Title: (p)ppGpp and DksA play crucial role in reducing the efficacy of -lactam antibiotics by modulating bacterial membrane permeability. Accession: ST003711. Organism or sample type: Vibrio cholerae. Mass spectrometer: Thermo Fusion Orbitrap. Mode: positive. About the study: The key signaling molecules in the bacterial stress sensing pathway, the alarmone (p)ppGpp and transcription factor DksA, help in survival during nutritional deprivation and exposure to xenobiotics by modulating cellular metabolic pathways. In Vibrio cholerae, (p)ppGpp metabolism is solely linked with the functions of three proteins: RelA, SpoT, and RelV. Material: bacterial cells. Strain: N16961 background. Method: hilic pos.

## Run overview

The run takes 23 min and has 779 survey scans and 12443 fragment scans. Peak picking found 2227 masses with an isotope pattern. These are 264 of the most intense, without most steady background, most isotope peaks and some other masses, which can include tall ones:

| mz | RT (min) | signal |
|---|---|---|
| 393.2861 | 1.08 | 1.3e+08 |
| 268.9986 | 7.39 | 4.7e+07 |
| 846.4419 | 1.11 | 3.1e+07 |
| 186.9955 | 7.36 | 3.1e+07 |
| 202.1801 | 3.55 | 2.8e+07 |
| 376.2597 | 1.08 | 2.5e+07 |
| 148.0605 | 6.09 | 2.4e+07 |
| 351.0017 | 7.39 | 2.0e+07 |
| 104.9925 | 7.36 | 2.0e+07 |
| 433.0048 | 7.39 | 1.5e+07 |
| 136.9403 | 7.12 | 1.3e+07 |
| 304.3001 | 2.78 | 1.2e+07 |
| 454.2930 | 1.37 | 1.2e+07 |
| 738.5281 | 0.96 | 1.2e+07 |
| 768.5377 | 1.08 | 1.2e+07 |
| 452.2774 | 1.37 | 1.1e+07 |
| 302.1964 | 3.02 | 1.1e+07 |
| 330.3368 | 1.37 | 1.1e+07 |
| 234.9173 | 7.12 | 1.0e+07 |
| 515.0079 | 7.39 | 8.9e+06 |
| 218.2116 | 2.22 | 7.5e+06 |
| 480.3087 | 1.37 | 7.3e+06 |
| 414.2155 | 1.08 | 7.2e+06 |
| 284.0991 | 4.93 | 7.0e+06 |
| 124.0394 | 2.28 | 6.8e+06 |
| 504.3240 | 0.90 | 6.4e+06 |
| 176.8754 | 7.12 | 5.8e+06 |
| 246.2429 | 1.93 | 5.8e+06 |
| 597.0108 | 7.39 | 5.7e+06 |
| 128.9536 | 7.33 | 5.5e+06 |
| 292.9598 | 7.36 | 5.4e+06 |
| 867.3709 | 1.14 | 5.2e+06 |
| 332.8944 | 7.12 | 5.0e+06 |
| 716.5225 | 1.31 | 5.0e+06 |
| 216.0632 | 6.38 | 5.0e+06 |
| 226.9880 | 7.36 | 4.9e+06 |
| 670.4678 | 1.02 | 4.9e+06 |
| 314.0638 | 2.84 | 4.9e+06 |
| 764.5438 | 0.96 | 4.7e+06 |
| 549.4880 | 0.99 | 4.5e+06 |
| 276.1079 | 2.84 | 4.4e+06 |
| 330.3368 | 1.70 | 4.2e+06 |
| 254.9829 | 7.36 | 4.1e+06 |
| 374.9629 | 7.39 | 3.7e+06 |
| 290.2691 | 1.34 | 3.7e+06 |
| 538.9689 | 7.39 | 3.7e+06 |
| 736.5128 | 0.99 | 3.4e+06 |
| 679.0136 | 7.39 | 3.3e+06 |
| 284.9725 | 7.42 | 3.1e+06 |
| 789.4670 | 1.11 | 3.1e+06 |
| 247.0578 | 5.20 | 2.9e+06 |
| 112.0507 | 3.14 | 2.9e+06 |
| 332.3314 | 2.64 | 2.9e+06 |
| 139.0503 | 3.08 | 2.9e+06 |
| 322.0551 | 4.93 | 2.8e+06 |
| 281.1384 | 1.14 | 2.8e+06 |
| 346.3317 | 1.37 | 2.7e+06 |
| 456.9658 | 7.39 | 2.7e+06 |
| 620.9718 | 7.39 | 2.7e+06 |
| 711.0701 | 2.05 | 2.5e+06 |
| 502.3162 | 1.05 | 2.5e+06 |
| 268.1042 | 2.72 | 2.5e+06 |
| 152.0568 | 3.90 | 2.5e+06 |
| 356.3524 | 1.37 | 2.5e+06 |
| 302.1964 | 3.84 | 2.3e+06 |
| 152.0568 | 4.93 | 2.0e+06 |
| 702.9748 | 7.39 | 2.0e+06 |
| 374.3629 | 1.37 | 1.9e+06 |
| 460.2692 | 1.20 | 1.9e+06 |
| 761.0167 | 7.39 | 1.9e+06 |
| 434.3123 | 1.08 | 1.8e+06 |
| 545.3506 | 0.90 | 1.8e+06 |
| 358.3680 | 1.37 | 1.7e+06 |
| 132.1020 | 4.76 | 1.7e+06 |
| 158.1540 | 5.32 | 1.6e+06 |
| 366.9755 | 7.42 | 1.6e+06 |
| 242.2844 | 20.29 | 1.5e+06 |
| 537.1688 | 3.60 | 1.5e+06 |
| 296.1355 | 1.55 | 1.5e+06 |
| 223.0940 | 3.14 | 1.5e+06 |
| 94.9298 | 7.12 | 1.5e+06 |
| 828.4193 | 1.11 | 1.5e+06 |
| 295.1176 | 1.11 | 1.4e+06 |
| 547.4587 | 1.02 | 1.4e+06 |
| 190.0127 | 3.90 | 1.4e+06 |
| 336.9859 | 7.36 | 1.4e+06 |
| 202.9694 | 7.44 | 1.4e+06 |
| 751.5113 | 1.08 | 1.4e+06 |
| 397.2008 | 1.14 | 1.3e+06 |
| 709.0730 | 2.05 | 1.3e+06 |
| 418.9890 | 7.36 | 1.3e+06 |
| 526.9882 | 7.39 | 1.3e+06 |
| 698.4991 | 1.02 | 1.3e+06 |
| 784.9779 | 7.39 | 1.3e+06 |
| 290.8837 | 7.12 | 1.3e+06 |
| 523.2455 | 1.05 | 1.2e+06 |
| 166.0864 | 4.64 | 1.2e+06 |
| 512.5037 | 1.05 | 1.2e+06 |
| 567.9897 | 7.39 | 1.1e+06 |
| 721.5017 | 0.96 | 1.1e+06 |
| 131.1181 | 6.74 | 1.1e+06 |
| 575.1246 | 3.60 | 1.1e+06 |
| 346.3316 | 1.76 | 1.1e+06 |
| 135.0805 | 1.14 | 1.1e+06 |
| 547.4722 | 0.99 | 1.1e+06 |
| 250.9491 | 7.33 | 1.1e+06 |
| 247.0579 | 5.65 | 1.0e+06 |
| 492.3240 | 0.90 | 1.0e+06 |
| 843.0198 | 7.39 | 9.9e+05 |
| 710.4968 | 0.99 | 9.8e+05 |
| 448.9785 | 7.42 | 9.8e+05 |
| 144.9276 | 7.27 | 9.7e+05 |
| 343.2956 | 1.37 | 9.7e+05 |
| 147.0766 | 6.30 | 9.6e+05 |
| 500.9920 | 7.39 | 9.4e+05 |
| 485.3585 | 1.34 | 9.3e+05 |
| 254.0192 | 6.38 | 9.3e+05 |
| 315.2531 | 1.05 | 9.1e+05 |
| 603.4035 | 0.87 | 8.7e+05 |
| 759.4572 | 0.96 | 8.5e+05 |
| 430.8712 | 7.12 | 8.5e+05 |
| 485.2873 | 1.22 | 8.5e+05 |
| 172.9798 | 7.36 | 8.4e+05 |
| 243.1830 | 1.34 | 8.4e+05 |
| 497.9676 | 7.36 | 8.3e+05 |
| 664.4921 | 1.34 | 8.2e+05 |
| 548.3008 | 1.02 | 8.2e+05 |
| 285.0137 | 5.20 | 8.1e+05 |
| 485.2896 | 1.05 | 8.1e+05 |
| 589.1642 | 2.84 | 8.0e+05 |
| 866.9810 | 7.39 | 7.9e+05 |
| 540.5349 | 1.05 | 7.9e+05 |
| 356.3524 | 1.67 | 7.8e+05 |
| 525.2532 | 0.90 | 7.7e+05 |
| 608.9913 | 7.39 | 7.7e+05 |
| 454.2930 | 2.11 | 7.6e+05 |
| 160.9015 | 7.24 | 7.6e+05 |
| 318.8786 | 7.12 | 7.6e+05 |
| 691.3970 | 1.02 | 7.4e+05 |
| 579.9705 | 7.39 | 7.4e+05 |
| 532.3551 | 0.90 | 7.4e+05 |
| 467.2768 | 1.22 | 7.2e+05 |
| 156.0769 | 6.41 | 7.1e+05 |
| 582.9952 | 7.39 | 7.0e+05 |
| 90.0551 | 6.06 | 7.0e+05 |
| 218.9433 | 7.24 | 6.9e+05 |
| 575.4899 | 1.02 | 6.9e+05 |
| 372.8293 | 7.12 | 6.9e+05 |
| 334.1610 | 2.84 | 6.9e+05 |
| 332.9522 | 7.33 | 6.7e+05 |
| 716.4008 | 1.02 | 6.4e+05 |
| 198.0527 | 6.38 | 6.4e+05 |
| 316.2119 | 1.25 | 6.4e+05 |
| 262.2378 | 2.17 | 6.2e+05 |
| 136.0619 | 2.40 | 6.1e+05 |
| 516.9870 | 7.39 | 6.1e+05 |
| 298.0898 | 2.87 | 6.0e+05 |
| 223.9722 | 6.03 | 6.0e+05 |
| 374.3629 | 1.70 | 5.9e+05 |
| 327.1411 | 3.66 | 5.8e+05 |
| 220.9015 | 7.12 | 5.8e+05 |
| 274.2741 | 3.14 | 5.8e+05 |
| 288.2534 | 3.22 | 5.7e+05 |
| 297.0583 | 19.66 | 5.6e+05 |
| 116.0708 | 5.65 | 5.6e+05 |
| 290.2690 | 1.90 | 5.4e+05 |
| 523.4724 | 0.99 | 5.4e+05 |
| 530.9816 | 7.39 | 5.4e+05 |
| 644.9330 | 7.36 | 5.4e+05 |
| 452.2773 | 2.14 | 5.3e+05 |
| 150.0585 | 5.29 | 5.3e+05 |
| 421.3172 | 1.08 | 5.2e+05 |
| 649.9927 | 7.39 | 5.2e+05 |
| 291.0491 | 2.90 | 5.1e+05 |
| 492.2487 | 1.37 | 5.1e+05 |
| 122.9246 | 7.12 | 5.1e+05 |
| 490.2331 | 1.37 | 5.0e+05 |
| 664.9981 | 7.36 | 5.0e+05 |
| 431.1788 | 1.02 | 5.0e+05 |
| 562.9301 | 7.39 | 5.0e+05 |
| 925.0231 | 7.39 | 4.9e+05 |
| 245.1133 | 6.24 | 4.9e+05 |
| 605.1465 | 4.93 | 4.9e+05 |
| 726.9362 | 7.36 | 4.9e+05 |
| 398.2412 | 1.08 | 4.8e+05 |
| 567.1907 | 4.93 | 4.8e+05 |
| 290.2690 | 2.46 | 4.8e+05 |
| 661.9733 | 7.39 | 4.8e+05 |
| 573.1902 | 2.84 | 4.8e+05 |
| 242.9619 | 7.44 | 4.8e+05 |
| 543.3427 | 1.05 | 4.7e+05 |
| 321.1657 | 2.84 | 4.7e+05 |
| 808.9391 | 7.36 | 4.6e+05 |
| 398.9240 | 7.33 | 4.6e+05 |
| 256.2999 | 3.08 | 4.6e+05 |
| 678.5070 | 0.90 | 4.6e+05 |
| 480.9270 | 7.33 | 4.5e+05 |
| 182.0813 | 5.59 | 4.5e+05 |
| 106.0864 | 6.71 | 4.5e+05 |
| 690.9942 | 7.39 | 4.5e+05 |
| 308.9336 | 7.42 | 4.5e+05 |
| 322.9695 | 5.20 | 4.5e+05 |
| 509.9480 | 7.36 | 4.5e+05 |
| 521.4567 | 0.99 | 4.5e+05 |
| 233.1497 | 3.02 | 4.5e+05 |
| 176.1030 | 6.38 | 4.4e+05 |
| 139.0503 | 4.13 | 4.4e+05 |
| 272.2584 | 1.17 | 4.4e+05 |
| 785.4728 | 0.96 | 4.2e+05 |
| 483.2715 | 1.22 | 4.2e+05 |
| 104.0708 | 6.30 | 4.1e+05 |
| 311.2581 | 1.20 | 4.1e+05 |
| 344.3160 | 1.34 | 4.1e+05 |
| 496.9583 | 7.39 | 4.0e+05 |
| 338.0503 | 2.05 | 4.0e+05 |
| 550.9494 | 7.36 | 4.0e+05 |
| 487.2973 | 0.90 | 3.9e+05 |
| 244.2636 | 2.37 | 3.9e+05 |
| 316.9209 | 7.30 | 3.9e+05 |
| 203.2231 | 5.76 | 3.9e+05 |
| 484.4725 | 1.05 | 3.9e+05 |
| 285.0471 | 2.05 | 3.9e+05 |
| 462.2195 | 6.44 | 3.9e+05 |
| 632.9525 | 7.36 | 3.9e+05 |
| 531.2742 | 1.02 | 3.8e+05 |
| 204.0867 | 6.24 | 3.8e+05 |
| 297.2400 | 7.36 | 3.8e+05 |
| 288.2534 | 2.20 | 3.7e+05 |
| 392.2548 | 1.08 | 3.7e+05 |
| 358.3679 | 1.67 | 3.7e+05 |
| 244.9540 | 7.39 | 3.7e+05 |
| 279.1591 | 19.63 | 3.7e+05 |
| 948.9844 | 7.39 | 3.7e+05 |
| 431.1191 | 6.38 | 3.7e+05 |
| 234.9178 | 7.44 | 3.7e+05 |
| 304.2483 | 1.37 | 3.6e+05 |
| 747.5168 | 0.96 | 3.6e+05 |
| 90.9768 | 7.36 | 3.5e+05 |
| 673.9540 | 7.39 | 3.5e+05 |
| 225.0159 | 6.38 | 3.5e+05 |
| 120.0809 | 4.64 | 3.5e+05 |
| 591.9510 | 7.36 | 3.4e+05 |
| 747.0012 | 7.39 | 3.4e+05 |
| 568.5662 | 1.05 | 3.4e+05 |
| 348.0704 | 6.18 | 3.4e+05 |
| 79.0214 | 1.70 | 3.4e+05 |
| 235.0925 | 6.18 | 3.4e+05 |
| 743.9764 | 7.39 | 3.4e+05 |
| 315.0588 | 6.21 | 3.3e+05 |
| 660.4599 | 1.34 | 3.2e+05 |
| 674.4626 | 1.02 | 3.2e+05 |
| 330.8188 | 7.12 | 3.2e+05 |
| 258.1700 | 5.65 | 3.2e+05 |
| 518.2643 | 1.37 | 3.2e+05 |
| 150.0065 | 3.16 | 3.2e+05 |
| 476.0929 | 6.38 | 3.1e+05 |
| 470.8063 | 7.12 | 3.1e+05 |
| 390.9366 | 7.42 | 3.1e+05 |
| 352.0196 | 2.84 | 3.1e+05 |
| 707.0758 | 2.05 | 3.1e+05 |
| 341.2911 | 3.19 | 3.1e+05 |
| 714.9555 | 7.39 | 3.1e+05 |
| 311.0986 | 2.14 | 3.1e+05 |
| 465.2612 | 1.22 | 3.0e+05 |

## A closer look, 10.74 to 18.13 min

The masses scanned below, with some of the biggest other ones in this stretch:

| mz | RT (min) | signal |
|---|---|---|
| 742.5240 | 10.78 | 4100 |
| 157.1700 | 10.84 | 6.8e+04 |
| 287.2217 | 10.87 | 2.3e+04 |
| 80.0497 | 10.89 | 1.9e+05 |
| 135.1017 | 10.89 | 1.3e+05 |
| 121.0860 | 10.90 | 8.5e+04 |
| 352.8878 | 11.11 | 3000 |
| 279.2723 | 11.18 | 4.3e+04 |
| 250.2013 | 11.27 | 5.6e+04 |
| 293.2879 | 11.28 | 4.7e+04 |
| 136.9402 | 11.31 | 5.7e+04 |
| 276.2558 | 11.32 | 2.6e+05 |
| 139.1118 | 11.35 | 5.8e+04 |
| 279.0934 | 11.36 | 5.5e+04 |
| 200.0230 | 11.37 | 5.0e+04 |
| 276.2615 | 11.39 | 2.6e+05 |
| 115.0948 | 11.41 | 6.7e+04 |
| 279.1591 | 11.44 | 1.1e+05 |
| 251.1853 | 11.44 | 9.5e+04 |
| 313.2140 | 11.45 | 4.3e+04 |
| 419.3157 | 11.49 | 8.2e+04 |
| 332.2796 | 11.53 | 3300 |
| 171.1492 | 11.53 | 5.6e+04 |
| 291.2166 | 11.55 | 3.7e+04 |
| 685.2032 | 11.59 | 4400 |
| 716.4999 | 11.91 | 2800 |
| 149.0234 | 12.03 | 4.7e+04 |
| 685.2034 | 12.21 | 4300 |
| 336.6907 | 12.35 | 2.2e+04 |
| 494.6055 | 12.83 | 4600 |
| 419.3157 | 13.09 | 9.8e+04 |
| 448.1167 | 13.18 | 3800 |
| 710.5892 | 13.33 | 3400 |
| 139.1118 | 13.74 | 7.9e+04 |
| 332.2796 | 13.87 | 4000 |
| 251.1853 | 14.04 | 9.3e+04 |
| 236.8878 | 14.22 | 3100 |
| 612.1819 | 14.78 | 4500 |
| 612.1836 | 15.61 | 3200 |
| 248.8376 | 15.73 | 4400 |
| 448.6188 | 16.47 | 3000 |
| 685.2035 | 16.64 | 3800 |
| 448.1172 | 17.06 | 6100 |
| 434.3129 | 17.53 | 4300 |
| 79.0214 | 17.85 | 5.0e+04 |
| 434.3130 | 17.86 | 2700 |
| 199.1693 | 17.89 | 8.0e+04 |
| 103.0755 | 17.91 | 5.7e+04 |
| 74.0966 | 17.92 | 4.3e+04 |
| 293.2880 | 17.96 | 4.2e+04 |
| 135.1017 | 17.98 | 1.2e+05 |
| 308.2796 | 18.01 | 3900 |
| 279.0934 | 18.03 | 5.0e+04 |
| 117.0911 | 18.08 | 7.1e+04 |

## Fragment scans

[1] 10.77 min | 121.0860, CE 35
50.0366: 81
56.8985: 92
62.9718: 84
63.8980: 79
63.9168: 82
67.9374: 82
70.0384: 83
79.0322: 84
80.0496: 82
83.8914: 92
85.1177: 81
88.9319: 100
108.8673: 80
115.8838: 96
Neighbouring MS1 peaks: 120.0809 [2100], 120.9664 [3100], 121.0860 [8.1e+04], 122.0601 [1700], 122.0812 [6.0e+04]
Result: Best ion formula, uncertain: C5H13O3+. Some main peaks are unassigned, so the spectrum may be mixed.

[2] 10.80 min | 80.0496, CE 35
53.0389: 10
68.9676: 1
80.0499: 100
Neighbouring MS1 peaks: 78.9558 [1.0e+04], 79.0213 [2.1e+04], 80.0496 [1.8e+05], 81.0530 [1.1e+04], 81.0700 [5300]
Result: Ion formula C5H6N+; adduct and structure open. This scan alone may not settle the call.
Peaks:
53.0389 C4H5+ (HCN lost)
80.0499 C5H6N+ (precursor)

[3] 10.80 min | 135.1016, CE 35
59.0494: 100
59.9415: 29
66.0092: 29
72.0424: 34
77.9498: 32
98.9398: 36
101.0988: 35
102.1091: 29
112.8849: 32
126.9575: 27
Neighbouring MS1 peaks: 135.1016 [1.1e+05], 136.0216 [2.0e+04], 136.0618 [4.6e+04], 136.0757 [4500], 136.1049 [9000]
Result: Likely formula C6H14O3 ([M+H]+, ion C6H15O3+). Some main peaks are unassigned, so the spectrum may be mixed.

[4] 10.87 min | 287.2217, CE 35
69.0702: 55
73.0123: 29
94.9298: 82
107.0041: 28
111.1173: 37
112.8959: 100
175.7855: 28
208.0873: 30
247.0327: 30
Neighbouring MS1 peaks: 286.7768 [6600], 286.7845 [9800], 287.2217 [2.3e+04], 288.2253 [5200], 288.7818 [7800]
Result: Ion formula C16H31O4+; adduct and structure open. Another ion of the same compound would help confirm this. Some main peaks are unassigned, so the spectrum may be mixed.

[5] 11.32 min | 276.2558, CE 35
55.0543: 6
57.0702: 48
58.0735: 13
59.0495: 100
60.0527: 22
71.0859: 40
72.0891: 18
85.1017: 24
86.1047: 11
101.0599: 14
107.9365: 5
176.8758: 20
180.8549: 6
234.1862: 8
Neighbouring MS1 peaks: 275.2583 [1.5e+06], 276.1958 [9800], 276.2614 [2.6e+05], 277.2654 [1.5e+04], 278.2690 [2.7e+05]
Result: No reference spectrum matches. Formula: undetermined. The spectrum may be mixed.

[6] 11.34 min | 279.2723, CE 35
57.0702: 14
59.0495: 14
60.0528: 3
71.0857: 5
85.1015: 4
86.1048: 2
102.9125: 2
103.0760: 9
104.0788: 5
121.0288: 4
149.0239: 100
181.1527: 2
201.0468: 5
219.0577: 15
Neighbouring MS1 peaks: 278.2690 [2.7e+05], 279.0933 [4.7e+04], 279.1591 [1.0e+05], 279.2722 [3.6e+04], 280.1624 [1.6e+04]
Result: Ion formula C15H36NO3+; adduct and structure open. What was isolated is the M+1 isotope of that ion. The spectrum may be mixed.

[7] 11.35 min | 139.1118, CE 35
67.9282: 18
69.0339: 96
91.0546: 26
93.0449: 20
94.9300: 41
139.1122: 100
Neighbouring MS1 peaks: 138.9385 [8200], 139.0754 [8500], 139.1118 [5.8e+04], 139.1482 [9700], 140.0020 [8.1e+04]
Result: [M+H]+ of C9H14O; a weak lead is Isophorone, CC1=CC(=O)CC(C)(C)C1 or something close to it.
Peaks:
69.0339 C4H5O+ (C5H10 lost)
91.0546 C7H7+
139.1122 C9H15O+ (precursor)
Ranked candidates for C9H14O [M+H]+:
Isophorone, CC1=CC(=O)CC(C)(C)C1 48%
2,3-dimethylhepta-1,5-dien-4-one, C=C(C)C(C)C(=O)C=CC 3%
2-cyclopropylhex-5-en-3-one, C=CCC(=O)C(C)C1CC1 3%
none of these 46%

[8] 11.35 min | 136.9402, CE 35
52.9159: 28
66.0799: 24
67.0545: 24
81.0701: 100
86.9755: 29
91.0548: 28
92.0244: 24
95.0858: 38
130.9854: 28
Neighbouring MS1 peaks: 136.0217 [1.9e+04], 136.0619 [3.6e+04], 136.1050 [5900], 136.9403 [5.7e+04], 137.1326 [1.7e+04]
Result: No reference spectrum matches. Formula: undetermined.

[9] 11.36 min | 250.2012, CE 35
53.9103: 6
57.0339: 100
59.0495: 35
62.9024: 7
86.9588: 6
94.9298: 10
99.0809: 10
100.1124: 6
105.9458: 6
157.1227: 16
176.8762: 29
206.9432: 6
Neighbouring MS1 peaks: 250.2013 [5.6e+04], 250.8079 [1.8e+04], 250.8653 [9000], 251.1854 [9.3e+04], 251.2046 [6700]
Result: Best ion formula, uncertain: C12H28NO4+.
Peaks:
57.0339 C3H5O+
59.0495 C3H7O+
99.0809 C6H11O+
157.1227 C9H17O2+
Ranked candidates for C12H24O4 [M+NH4]+:
C=CCOCC(C)OCC(C)OCC(C)O 31%
2-[2-(2-prop-2-enoxypropoxy)propoxy]propan-1-ol, C=CCOC(C)COC(C)COC(C)CO 5%
none of these 64%

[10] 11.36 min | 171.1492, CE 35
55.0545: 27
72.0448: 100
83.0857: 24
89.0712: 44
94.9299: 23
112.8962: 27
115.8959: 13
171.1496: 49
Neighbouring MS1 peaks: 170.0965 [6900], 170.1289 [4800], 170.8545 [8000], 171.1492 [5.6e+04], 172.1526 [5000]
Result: [M+H]+ of C9H18N2O; best candidate, uncertain: 3-Cyclohexyl-1,1-dimethylurea, CN(C)C(=O)NC1CCCCC1.
Peaks:
55.0545 C4H7+
72.0448 C3H6NO+ (C6H13N lost)
83.0857 C6H11+ (C3H8N2O lost)
89.0712 C3H9N2O+ (C6H10 lost)
171.1496 C9H19N2O+ (precursor)
Ranked candidates for C9H18N2O [M+H]+:
3-Cyclohexyl-1,1-dimethylurea, CN(C)C(=O)NC1CCCCC1 60%
N,N,4,4,6-pentamethyl-5,6-dihydro-1,3-oxazin-2-amine, CC1CC(C)(C)N=C(N(C)C)O1 5%
none of these 35%

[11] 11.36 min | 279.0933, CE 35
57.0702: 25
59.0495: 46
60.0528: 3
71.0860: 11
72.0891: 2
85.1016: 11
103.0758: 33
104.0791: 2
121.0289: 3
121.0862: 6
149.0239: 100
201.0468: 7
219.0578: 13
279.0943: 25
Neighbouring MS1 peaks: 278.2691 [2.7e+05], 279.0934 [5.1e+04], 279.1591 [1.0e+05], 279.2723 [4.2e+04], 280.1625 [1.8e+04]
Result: Best ion formula, uncertain: C18H16OP+. Some main peaks are unassigned, so the spectrum may be mixed. The spectrum may be mixed.

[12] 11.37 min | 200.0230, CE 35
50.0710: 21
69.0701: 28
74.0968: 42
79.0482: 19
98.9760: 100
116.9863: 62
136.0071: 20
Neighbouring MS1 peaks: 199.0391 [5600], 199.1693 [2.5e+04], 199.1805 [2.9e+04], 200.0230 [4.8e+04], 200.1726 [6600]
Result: Likely inorganic or metal-containing ion.

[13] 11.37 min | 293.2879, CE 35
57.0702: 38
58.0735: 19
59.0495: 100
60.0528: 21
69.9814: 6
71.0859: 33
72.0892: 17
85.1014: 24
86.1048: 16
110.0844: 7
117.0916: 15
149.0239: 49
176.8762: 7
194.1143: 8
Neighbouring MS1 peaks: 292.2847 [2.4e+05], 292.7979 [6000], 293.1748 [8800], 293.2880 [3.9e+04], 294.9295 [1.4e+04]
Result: Likely formula C16H34O3 ([M+NH4]+, ion C16H38NO3+). What was isolated is the M+1 isotope of that ion.

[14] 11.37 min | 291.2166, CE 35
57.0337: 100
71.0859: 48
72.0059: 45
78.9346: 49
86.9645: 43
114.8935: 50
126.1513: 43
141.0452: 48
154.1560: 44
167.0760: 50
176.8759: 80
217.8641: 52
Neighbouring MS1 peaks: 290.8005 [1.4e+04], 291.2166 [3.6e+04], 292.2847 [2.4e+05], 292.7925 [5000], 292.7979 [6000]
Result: Best ion formula, uncertain: C15H31O5+. Some main peaks are unassigned, so the spectrum may be mixed.

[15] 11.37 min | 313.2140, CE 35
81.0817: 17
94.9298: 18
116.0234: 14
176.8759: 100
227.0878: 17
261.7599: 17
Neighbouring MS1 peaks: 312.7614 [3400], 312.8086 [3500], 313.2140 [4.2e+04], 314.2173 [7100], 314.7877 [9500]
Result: Ion formula C16H34KO3+; adduct and structure open. Another ion of the same compound would help confirm this. Some main peaks are unassigned, so the spectrum may be mixed.

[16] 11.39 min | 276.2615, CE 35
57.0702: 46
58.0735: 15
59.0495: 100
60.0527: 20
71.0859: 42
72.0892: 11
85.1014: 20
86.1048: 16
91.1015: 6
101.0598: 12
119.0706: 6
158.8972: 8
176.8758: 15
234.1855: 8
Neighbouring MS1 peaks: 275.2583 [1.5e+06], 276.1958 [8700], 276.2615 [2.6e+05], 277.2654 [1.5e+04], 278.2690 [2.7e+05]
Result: Likely formula C16H34O3 ([M+H]+, ion C16H35O3+). What was isolated is the M+1 isotope of that ion.

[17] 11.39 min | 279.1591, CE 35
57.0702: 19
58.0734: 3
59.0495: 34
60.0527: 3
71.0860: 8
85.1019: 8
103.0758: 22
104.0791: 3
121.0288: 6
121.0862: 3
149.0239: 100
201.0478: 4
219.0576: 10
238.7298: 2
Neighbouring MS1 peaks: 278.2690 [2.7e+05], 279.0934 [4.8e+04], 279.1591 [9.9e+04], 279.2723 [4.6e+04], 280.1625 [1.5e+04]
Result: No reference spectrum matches. Candidate ion formulas, none certain: C16H23O4+ 0.93. Top candidate: [M+H]+ of C16H22O4. Assuming C16H23O4+: fragment formulas: 149.0239 C8H5O3+, 121.0288 C7H5O2+, 103.0758 C5H11O2+, 85.1019 C6H13+, 71.0860 C5H11+, 59.0495 C3H7O+, 57.0702 C4H9+. The spectrum may be mixed.

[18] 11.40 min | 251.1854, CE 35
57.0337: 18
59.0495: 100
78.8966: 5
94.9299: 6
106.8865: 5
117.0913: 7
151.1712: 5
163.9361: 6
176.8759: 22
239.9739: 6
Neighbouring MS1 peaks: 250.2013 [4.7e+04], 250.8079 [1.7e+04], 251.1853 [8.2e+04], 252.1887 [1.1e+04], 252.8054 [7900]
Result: Likely formula C12H26O5 ([M+H]+, ion C12H27O5+). Likely class: Organooxygen compounds. This scan alone may not settle the call.
Peaks:
57.0337 C3H5O+
59.0495 C3H7O+
117.0913 C6H13O2+
Ranked candidates for C12H26O5 [M+H]+:
Tetrapropylene glycol, CC(O)COC(C)COC(C)COC(C)CO 48%
CC(O)COCC(C)OC(C)COCC(C)O 6%
1-[2-[2-(2-hydroxypropoxy)propoxy]propoxy]propan-2-ol, CC(O)COCC(C)OCC(C)OCC(C)O 5%
3-[3-[3-(3-hydroxypropoxy)propoxy]propoxy]propan-1-ol, OCCCOCCCOCCCOCCCO 3%
none of these 38%

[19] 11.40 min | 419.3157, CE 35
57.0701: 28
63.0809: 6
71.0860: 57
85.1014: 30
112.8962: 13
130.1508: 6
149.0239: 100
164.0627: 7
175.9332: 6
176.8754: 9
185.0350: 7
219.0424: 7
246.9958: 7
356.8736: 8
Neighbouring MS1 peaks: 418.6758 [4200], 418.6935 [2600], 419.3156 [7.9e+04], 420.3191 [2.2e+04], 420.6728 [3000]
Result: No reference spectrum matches. Candidate ion formulas, none certain: C26H43O4+ 0.80. Top candidate: [M+H]+ of C26H42O4. Assuming C26H43O4+: fragments: 149.0239 C8H5O3+, 85.1014 C6H13+, 71.0860 C5H11+, 57.0701 C4H9+.

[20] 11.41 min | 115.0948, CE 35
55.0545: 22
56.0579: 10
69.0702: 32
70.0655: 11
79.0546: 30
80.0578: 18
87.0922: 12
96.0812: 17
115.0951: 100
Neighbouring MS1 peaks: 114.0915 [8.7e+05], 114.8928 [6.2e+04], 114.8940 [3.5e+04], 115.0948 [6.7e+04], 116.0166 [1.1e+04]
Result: [M+H]+ of C6H11NO; best candidate, uncertain: Caprolactam, OC1=NCCCCC1. What was isolated is the M+1 isotope of that ion. The spectrum may be mixed.

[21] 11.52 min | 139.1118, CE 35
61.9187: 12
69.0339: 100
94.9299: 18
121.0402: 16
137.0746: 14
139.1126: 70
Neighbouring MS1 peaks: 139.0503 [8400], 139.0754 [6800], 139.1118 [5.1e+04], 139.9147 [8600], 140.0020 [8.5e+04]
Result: Ion formula C9H15O+; adduct and structure open.
Peaks:
69.0339 C4H5O+ (C5H10 lost)
139.1126 C9H15O+ (precursor)

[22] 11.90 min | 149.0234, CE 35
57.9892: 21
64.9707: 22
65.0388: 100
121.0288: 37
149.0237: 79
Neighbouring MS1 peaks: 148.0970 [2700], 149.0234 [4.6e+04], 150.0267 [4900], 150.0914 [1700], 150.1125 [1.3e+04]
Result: Ion formula C8H5O3+; adduct and structure open.
Peaks:
65.0388 C5H5+ (C3O3 lost)
121.0288 C7H5O2+ (CO lost)
149.0237 C8H5O3+ (precursor)

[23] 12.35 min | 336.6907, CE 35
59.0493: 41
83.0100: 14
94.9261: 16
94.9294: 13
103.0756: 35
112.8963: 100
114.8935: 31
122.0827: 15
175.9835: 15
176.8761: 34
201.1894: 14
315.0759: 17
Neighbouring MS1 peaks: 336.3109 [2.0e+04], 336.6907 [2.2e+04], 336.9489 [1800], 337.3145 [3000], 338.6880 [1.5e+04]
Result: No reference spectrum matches. Formula: undetermined. The spectrum may be mixed.

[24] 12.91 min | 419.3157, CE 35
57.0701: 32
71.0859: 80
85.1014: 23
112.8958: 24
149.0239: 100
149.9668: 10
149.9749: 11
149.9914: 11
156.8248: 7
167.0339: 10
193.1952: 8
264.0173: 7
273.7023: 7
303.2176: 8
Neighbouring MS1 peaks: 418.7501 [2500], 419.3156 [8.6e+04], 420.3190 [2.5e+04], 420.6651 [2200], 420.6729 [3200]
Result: Likely formula C26H42O4 ([M+H]+, ion C26H43O4+).
Peaks:
57.0701 C4H9+
71.0859 C5H11+
85.1014 C6H13+
149.0239 C8H5O3+
167.0339 C8H7O4+
193.1952 C14H25+

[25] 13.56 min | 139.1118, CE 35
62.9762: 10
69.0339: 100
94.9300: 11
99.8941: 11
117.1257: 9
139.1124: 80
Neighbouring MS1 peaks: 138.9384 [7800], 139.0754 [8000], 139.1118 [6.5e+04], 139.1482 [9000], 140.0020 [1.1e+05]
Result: Ion formula C9H15O+; adduct and structure open.
Peaks:
69.0339 C4H5O+ (C5H10 lost)
139.1124 C9H15O+ (precursor)
Ranked candidates for C9H14O [M+H]+:
Isophorone, CC1=CC(=O)CC(C)(C)C1 34%
none of these 66%

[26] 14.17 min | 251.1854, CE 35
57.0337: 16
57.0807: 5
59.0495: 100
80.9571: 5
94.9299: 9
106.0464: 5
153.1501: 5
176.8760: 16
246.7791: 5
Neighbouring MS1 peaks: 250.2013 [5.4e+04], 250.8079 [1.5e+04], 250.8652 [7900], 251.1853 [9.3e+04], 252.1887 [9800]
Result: Ion formula C12H27O5+; adduct and structure open. Another ion of the same compound would help confirm this.
Peaks:
57.0337 C3H5O+
59.0495 C3H7O+

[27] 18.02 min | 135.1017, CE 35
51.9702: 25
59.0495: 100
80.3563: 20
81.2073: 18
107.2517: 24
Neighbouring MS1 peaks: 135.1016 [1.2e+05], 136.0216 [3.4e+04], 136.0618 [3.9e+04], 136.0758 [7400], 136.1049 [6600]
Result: Likely formula C6H14O3 ([M+H]+, ion C6H15O3+). This scan alone may not settle the call.
Peaks:
59.0495 C3H7O+ (C3H8O2 lost)
Ranked candidates for C6H14O3 [M+H]+:
1,2,6-Hexanetriol, OCCCCC(O)CO 35%
Diglyme, COCCOCCOC 27%
poly(propylene glycol) macromolecule, CC(O)COC(C)CO 6%
none of these 32%

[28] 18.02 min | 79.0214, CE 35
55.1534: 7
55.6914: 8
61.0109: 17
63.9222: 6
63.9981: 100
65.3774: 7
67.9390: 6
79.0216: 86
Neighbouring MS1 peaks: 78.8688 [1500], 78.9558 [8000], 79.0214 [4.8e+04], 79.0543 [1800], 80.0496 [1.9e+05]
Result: [M+H]+ of C2H6OS; probably Dimethyl sulfoxide, C[S+](C)[O-] or a near isomer.
Peaks:
61.0109 C2H5S+ (H2O lost)
79.0216 C2H7OS+ (precursor)
Ranked candidates for C2H6OS [M+H]+:
Dimethyl sulfoxide, C[S+](C)[O-] 45%
2-Mercaptoethanol, OCCS 13%
none of these 42%

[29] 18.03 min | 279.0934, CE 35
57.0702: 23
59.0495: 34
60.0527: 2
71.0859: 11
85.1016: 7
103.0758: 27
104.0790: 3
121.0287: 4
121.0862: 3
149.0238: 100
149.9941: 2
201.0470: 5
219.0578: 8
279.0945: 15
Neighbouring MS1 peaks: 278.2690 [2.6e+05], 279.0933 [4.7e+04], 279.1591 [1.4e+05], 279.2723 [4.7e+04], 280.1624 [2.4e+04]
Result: Best ion formula, uncertain: C18H16OP+. Some main peaks are unassigned, so the spectrum may be mixed. The spectrum may be mixed.

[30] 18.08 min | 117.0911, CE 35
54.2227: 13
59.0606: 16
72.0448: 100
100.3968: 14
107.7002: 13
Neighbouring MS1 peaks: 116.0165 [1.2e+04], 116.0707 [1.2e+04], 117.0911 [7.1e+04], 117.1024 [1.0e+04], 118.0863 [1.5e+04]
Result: Ion formula C6H13O2+; adduct and structure open. This scan alone may not settle the call. Some main peaks are unassigned, so the spectrum may be mixed.

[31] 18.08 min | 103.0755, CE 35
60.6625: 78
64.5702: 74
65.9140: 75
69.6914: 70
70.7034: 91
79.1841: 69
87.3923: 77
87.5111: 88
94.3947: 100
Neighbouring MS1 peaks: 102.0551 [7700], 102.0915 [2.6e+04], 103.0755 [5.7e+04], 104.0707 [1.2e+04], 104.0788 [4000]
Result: Ion formula C5H11O2+; adduct and structure open. This scan alone may not settle the call. Some main peaks are unassigned, so the spectrum may be mixed.

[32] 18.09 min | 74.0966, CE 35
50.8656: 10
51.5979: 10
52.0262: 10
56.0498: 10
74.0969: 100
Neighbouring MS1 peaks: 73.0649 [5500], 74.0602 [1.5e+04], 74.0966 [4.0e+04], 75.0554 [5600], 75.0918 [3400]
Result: Best ion formula, uncertain: C4H12N+. This scan alone may not settle the call.

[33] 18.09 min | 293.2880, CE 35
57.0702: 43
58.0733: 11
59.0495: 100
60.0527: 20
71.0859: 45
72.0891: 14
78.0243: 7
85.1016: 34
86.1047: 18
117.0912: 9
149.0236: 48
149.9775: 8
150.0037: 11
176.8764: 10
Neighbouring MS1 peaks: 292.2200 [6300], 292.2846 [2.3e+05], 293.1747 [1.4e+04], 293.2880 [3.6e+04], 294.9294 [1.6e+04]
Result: Likely formula C16H34O3 ([M+NH4]+, ion C16H38NO3+). What was isolated is the M+1 isotope of that ion.

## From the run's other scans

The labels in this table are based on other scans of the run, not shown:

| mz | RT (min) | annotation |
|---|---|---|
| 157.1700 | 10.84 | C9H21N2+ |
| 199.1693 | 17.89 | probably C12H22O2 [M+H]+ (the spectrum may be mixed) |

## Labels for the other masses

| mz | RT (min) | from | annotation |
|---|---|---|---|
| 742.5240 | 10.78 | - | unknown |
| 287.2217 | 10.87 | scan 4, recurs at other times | probably C16H31O4+ (the spectrum may be mixed) (perhaps background, or a peak's tail) |
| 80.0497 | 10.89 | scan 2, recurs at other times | probably C5H6N+ (perhaps background, or a peak's tail) |
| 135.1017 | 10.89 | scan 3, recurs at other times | probably C6H14O3 [M+H]+ (the spectrum may be mixed) (perhaps background, or a peak's tail) |
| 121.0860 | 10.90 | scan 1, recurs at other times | tentatively C5H13O3+ (the spectrum may be mixed) (perhaps background, or a peak's tail) |
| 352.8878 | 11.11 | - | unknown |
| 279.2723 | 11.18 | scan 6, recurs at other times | perhaps an isotope peak of C15H36NO3+ (perhaps background, or a peak's tail) |
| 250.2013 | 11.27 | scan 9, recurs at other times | tentatively C12H28NO4+ (perhaps background, or a peak's tail) |
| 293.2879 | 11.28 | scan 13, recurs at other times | perhaps an isotope peak of C16H38NO3+ (perhaps background, or a peak's tail) |
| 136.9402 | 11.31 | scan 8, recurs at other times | unknown (perhaps background, or a peak's tail) |
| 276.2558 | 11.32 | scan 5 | unknown |
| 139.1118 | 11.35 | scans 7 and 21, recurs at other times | tentatively Isophorone or an isomer, C9H14O [M+H]+ (perhaps background, or a peak's tail) |
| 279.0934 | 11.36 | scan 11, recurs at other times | tentatively C18H16OP+ (the spectrum may be mixed) (perhaps background, or a peak's tail) |
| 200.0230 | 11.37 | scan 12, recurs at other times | probably an inorganic or metal-containing ion (perhaps background, or a peak's tail) |
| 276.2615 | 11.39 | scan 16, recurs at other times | perhaps an isotope peak of C16H35O3+ (perhaps background, or a peak's tail) |
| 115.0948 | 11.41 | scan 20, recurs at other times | perhaps an isotope peak of C6H12NO+ (perhaps background, or a peak's tail) |
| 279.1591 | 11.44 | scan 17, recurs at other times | unknown (perhaps background, or a peak's tail) |
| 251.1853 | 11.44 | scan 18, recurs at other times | probably C12H26O5 [M+H]+ (perhaps background, or a peak's tail) |
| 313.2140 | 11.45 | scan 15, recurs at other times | probably C16H34KO3+ (the spectrum may be mixed) (perhaps background, or a peak's tail) |
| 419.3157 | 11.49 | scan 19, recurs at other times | unknown (perhaps background, or a peak's tail) |
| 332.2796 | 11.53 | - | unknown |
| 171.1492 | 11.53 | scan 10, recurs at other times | tentatively 3-Cyclohexyl-1,1-dimethylurea, C9H18N2O [M+H]+ (perhaps background, or a peak's tail) |
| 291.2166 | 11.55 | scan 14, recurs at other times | tentatively C15H31O5+ (the spectrum may be mixed) (perhaps background, or a peak's tail) |
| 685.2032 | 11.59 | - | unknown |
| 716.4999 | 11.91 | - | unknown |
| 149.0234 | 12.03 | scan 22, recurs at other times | C8H5O3+ (perhaps background, or a peak's tail) |
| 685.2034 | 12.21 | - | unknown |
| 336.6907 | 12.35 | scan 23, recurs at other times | unknown (perhaps background, or a peak's tail) |
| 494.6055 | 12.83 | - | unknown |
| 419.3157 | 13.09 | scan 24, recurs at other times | probably C26H42O4 [M+H]+ (perhaps background, or a peak's tail) |
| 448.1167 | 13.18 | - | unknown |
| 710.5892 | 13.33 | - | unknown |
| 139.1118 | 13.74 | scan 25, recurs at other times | C9H15O+ (perhaps background, or a peak's tail) |
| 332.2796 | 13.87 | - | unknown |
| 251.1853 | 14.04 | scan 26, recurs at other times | probably C12H27O5+ (perhaps background, or a peak's tail) |
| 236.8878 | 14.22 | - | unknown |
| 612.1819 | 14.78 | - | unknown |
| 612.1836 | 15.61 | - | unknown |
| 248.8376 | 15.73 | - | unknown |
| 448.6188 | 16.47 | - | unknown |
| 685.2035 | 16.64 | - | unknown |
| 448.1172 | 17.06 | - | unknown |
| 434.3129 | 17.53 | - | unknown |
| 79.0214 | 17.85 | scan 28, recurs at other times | likely Dimethyl sulfoxide or an isomer, C2H6OS [M+H]+, usually a lab contaminant (perhaps background, or a peak's tail) |
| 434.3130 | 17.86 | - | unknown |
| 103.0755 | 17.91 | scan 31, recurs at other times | probably C5H11O2+ (the spectrum may be mixed) (perhaps background, or a peak's tail) |
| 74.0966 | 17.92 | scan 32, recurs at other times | tentatively C4H12N+ (perhaps background, or a peak's tail) |
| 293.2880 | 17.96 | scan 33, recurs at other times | perhaps an isotope peak of C16H38NO3+ (perhaps background, or a peak's tail) |
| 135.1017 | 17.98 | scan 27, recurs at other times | probably C6H14O3 [M+H]+ (perhaps background, or a peak's tail) |
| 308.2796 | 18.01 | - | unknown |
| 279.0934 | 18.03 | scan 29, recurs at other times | tentatively C18H16OP+ (the spectrum may be mixed) (perhaps background, or a peak's tail) |
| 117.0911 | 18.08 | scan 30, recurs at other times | probably C6H13O2+ (the spectrum may be mixed) (perhaps background, or a peak's tail) |